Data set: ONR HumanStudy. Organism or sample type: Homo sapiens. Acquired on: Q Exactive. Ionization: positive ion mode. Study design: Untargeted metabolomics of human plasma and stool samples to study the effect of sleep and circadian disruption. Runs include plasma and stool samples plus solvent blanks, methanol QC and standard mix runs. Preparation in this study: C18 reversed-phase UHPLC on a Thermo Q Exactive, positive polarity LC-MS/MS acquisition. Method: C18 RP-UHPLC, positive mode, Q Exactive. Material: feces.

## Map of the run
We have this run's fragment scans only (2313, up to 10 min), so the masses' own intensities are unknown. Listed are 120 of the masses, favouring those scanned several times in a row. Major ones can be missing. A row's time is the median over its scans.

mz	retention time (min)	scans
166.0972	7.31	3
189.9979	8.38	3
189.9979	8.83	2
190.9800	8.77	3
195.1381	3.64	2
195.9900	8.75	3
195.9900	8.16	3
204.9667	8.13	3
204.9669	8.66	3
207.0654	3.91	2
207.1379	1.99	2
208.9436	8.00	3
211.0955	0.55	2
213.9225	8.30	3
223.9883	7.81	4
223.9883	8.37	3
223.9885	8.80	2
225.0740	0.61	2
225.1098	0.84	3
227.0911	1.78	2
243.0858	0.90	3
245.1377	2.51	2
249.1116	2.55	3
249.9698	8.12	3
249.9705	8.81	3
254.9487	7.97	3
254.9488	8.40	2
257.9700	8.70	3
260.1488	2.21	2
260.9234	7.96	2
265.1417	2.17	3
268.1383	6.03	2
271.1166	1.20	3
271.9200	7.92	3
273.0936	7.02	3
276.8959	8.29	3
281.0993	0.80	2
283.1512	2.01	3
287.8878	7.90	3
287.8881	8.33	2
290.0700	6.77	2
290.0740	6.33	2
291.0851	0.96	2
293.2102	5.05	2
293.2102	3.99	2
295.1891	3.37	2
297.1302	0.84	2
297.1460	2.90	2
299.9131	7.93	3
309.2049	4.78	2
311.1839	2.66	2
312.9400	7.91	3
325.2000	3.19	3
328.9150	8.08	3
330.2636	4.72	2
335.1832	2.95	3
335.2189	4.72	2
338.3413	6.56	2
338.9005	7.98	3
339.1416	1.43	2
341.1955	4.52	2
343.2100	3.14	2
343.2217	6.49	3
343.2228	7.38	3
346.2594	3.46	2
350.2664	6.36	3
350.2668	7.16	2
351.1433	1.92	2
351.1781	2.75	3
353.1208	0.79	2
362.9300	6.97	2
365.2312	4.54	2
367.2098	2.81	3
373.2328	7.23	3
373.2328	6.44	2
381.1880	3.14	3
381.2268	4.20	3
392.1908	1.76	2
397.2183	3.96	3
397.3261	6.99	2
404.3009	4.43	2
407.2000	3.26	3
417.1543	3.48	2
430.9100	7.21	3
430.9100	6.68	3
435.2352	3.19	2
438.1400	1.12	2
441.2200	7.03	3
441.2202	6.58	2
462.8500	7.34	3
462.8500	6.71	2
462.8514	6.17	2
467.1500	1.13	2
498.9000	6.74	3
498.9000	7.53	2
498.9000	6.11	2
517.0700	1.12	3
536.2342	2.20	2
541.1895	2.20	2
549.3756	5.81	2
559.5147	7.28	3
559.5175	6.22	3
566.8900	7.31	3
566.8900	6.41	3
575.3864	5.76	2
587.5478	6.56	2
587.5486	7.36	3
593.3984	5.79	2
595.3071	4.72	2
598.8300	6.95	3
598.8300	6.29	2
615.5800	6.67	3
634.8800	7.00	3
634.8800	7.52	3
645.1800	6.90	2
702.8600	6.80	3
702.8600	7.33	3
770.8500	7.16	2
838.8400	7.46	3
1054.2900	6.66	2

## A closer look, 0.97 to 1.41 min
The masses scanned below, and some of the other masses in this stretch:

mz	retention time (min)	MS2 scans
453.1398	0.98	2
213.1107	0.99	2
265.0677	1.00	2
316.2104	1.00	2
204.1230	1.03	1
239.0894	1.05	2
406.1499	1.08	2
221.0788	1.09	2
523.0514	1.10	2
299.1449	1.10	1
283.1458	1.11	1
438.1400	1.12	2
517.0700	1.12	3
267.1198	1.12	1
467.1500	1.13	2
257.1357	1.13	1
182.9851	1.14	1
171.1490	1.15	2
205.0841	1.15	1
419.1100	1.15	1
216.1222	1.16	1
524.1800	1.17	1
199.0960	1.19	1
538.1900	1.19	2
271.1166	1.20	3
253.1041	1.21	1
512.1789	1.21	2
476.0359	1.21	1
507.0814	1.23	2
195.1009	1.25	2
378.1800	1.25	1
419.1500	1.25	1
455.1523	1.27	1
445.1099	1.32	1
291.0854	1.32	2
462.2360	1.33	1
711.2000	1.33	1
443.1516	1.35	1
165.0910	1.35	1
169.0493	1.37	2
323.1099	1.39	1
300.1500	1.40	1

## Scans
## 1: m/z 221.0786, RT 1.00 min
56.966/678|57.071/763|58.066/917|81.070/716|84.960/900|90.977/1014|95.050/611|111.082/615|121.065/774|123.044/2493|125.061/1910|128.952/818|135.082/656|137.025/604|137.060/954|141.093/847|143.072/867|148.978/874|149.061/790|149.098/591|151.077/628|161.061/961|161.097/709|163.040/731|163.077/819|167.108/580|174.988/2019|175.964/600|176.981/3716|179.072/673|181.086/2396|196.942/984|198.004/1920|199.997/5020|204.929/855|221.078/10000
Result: Ion formula probably C10H14NaO4+. A better scan would help confirm this. Some main peaks are unassigned, so the spectrum may be mixed.

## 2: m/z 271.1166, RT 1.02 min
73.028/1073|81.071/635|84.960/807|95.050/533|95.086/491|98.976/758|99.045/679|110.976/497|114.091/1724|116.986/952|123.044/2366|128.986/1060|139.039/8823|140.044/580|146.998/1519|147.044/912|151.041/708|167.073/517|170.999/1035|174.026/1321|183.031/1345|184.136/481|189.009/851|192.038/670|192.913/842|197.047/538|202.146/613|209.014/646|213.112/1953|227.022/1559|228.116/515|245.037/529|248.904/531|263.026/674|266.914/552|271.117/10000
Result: Small ions: 99.045 C5H7O2+, 95.086 C7H11+, 81.071 C6H9+, 73.028 C3H5O2+. No formula scored well. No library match.

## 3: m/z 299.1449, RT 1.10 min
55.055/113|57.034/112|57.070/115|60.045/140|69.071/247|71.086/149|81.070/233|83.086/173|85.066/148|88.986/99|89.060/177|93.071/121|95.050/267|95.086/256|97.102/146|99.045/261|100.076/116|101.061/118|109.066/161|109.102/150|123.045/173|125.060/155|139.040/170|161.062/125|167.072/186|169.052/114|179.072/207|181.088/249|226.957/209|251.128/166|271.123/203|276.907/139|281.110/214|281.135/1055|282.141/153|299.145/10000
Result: Losses from the precursor: H2O to 281.135. Small ions: 125.060 C7H9O2+, 123.045 C7H7O2+, 109.102 C8H13+, 109.066 C7H9O+, 101.061 C5H9O2+, 99.045 C5H7O2+, 97.102 C7H13+, 95.086 C7H11+, 93.071 C7H9+, 89.060 C4H9O2+, 85.066 C5H9O+, 83.086 C6H11+, 81.070 C6H9+, 71.086 C5H11+, 69.071 C5H9+, 60.045 C2H6NO+, 57.070 C4H9+, 57.034 C3H5O+, 55.055 C4H7+. Commonly read as 89.060 (polyethylene glycol unit), though other structures fit. Tentative formulas, best first: C10H23N2O8+ 0.29. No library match.

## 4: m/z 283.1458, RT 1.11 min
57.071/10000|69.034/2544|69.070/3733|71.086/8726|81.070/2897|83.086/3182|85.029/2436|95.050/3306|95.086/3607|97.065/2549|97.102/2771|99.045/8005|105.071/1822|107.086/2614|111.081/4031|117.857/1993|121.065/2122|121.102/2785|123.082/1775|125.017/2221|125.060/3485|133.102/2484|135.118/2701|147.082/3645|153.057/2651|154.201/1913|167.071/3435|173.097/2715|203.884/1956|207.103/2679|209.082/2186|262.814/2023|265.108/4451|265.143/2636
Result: Small ions: 133.102 C10H13+, 121.102 C9H13+, 111.081 C7H11O+, 107.086 C8H11+, 105.071 C8H9+, 99.045 C5H7O2+, 97.102 C7H13+, 95.086 C7H11+, 95.050 C6H7O+, 85.029 C4H5O2+, 83.086 C6H11+, 81.070 C6H9+, 71.086 C5H11+, 69.070 C5H9+, 69.034 C4H5O+, 57.071 C4H9+. Tentative formulas, best first: C17H19N2O2+ 0.14. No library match.

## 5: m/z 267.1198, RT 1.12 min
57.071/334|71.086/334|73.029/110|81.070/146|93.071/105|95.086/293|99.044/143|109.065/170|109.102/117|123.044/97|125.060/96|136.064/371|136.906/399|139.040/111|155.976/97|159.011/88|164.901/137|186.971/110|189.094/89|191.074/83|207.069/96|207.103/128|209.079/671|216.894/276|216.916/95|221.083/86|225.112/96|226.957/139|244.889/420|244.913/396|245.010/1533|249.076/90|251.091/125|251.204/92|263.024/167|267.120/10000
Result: Ion formula probably C12H20NaO5+. A better scan would help confirm this.

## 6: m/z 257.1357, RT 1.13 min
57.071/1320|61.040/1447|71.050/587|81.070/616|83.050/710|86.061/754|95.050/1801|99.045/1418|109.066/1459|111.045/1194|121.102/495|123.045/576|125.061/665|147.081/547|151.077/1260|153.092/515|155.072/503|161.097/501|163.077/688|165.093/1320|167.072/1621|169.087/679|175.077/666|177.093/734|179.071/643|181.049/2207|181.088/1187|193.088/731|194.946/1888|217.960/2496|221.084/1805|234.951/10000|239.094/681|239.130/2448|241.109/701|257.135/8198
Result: Small ions: 86.061 C4H8NO+, 81.070 C6H9+, 57.071 C4H9+. No formula scored well. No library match.

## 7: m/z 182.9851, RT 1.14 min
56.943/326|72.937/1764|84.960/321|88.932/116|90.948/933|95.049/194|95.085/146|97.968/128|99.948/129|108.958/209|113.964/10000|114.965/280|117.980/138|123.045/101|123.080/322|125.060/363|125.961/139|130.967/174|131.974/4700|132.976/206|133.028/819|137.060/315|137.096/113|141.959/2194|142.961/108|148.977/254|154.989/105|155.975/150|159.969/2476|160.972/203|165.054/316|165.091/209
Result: Likely inorganic or metal-containing ion. (p = 0.80)

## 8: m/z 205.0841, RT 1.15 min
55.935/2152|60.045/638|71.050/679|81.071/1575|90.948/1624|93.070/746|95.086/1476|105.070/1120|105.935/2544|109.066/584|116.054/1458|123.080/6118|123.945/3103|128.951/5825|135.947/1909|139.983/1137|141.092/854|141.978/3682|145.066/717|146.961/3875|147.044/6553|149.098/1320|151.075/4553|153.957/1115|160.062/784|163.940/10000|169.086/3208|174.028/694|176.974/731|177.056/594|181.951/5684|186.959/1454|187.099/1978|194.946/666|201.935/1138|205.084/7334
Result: Ion formula probably C10H14NaO3+. Some main peaks are unassigned, so the spectrum may be mixed.

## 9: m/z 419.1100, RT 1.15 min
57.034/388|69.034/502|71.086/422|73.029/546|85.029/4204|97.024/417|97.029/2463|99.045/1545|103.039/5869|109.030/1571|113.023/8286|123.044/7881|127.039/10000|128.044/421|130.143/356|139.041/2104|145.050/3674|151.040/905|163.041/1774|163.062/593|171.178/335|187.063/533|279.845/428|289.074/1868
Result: Small ions: 113.023 C5H5O3+, 109.030 C6H5O2+, 103.039 C4H7O3+, 99.045 C5H7O2+, 97.029 C5H5O2+, 85.029 C4H5O2+, 73.029 C3H5O2+, 69.034 C4H5O+. Tentative formulas, best first: C19H19N2O9+ 0.10. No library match.

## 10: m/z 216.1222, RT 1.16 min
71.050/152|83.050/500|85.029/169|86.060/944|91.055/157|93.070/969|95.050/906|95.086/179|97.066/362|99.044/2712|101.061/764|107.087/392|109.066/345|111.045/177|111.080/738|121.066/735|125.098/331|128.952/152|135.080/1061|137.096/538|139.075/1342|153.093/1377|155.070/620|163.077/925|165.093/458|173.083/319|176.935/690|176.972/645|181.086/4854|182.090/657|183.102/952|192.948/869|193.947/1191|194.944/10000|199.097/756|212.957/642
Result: Ion C10H18NO4+, likely [M+NH4]+ of C10H14O4; structure open. Some main peaks are unassigned, so the spectrum may be mixed.

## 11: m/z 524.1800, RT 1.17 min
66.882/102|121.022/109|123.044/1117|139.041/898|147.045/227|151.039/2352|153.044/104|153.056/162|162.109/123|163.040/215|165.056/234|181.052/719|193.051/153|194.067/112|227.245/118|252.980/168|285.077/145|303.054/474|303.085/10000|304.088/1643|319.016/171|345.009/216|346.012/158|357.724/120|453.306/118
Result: Ion C24H30NO12+, likely [M+NH4]+ of C24H26O12; structure open. (p = 0.89).
Fragment ions:
  303.085: C16H15O6+
  303.054: C8H15O12+
  151.039: C8H7O3+
  123.044: C7H7O2+

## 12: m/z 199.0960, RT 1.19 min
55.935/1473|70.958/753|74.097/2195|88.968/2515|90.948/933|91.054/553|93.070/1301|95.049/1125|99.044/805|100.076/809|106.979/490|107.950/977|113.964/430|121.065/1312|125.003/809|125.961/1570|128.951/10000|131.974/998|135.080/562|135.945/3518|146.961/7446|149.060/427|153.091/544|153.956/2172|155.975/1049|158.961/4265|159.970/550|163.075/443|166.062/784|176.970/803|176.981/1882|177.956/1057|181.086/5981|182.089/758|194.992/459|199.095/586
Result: Appears at about the same time as scan 10, and the two masses fit one molecule, C10H14O4, as [M+NH4]+ there and [M+H]+ here. So this ion is probably C10H15O4+.

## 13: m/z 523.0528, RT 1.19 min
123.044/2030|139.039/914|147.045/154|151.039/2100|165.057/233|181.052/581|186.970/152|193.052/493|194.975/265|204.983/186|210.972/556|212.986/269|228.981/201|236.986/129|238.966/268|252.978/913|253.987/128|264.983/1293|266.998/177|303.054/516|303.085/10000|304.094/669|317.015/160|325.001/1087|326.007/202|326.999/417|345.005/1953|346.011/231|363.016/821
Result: Tentative formulas, best first: C22H19O13S+ 0.20. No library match.

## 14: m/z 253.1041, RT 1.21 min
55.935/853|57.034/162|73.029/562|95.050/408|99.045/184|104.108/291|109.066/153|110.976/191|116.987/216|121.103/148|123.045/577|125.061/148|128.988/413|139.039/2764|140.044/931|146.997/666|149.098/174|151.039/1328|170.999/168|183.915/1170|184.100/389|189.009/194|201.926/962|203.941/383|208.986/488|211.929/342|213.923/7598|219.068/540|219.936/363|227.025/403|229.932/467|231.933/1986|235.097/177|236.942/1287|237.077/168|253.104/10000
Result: Small ions: 95.050 C6H7O+, 73.029 C3H5O2+. No formula scored well. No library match.

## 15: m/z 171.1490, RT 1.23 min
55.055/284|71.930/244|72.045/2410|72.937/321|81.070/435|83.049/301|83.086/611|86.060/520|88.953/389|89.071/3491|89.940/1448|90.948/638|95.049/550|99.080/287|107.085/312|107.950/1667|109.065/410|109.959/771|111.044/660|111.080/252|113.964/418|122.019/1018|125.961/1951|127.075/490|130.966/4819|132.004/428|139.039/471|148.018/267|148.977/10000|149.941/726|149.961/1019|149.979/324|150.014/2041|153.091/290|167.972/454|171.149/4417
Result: Ion formula probably C9H19N2O+. Some main peaks are unassigned, so the spectrum may be mixed.

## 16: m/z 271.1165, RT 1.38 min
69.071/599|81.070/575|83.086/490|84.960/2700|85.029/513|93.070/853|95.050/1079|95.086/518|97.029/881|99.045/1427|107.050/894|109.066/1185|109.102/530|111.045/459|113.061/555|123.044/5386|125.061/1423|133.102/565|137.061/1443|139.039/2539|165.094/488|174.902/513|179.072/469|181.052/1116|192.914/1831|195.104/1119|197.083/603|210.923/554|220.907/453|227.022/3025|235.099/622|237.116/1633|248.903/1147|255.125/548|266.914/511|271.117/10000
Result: Small ions: 133.102 C10H13+, 113.061 C6H9O2+, 111.045 C6H7O2+, 109.102 C8H13+, 109.066 C7H9O+, 107.050 C7H7O+, 99.045 C5H7O2+, 97.029 C5H5O2+, 95.086 C7H11+, 95.050 C6H7O+, 93.070 C7H9+, 85.029 C4H5O2+, 83.086 C6H11+, 81.070 C6H9+, 69.071 C5H9+. No formula scored well. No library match.

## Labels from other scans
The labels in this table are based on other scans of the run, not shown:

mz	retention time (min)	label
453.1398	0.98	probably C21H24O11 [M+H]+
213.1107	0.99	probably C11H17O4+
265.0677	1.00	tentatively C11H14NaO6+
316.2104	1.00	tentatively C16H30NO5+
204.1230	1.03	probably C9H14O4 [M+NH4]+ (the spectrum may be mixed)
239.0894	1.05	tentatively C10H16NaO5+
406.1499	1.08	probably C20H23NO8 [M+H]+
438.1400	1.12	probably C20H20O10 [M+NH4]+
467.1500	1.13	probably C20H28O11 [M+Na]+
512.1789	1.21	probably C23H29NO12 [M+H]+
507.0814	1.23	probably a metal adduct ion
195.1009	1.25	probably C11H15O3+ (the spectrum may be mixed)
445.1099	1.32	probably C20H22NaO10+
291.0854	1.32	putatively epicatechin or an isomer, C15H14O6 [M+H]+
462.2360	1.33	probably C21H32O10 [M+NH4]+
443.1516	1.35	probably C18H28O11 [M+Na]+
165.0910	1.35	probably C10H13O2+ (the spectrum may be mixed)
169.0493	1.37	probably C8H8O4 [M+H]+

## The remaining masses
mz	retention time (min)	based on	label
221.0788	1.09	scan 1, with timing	probably [M+Na]+ of the molecule that gives 216.1222 (C10H14O4)
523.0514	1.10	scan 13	unknown
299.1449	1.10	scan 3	unknown
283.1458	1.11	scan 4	unknown
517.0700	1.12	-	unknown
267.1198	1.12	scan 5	tentatively C12H20NaO5+
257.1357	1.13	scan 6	unknown
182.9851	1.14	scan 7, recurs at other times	probably an inorganic or metal-containing ion (perhaps background, or a peak's tail)
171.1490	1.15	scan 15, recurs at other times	tentatively C9H19N2O+ (the spectrum may be mixed) (perhaps background, or a peak's tail)
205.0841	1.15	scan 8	tentatively C10H14NaO3+ (the spectrum may be mixed)
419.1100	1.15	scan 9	unknown
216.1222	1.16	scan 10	probably C10H14O4 [M+NH4]+ (the spectrum may be mixed)
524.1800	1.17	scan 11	probably C24H26O12 [M+NH4]+
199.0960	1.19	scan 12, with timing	probably [M+H]+ of the molecule that gives 216.1222 (C10H14O4)
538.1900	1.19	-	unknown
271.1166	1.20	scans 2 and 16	unknown
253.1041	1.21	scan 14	unknown
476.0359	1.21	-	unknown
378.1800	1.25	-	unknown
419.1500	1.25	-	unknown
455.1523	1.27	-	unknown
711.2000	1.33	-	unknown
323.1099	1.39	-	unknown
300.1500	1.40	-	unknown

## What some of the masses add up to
- At 1.16 min, 3 masses probably come from one molecule, C10H14O4: 216.1222 [M+NH4]+, 199.0960 [M+H]+ and 221.0788 [M+Na]+.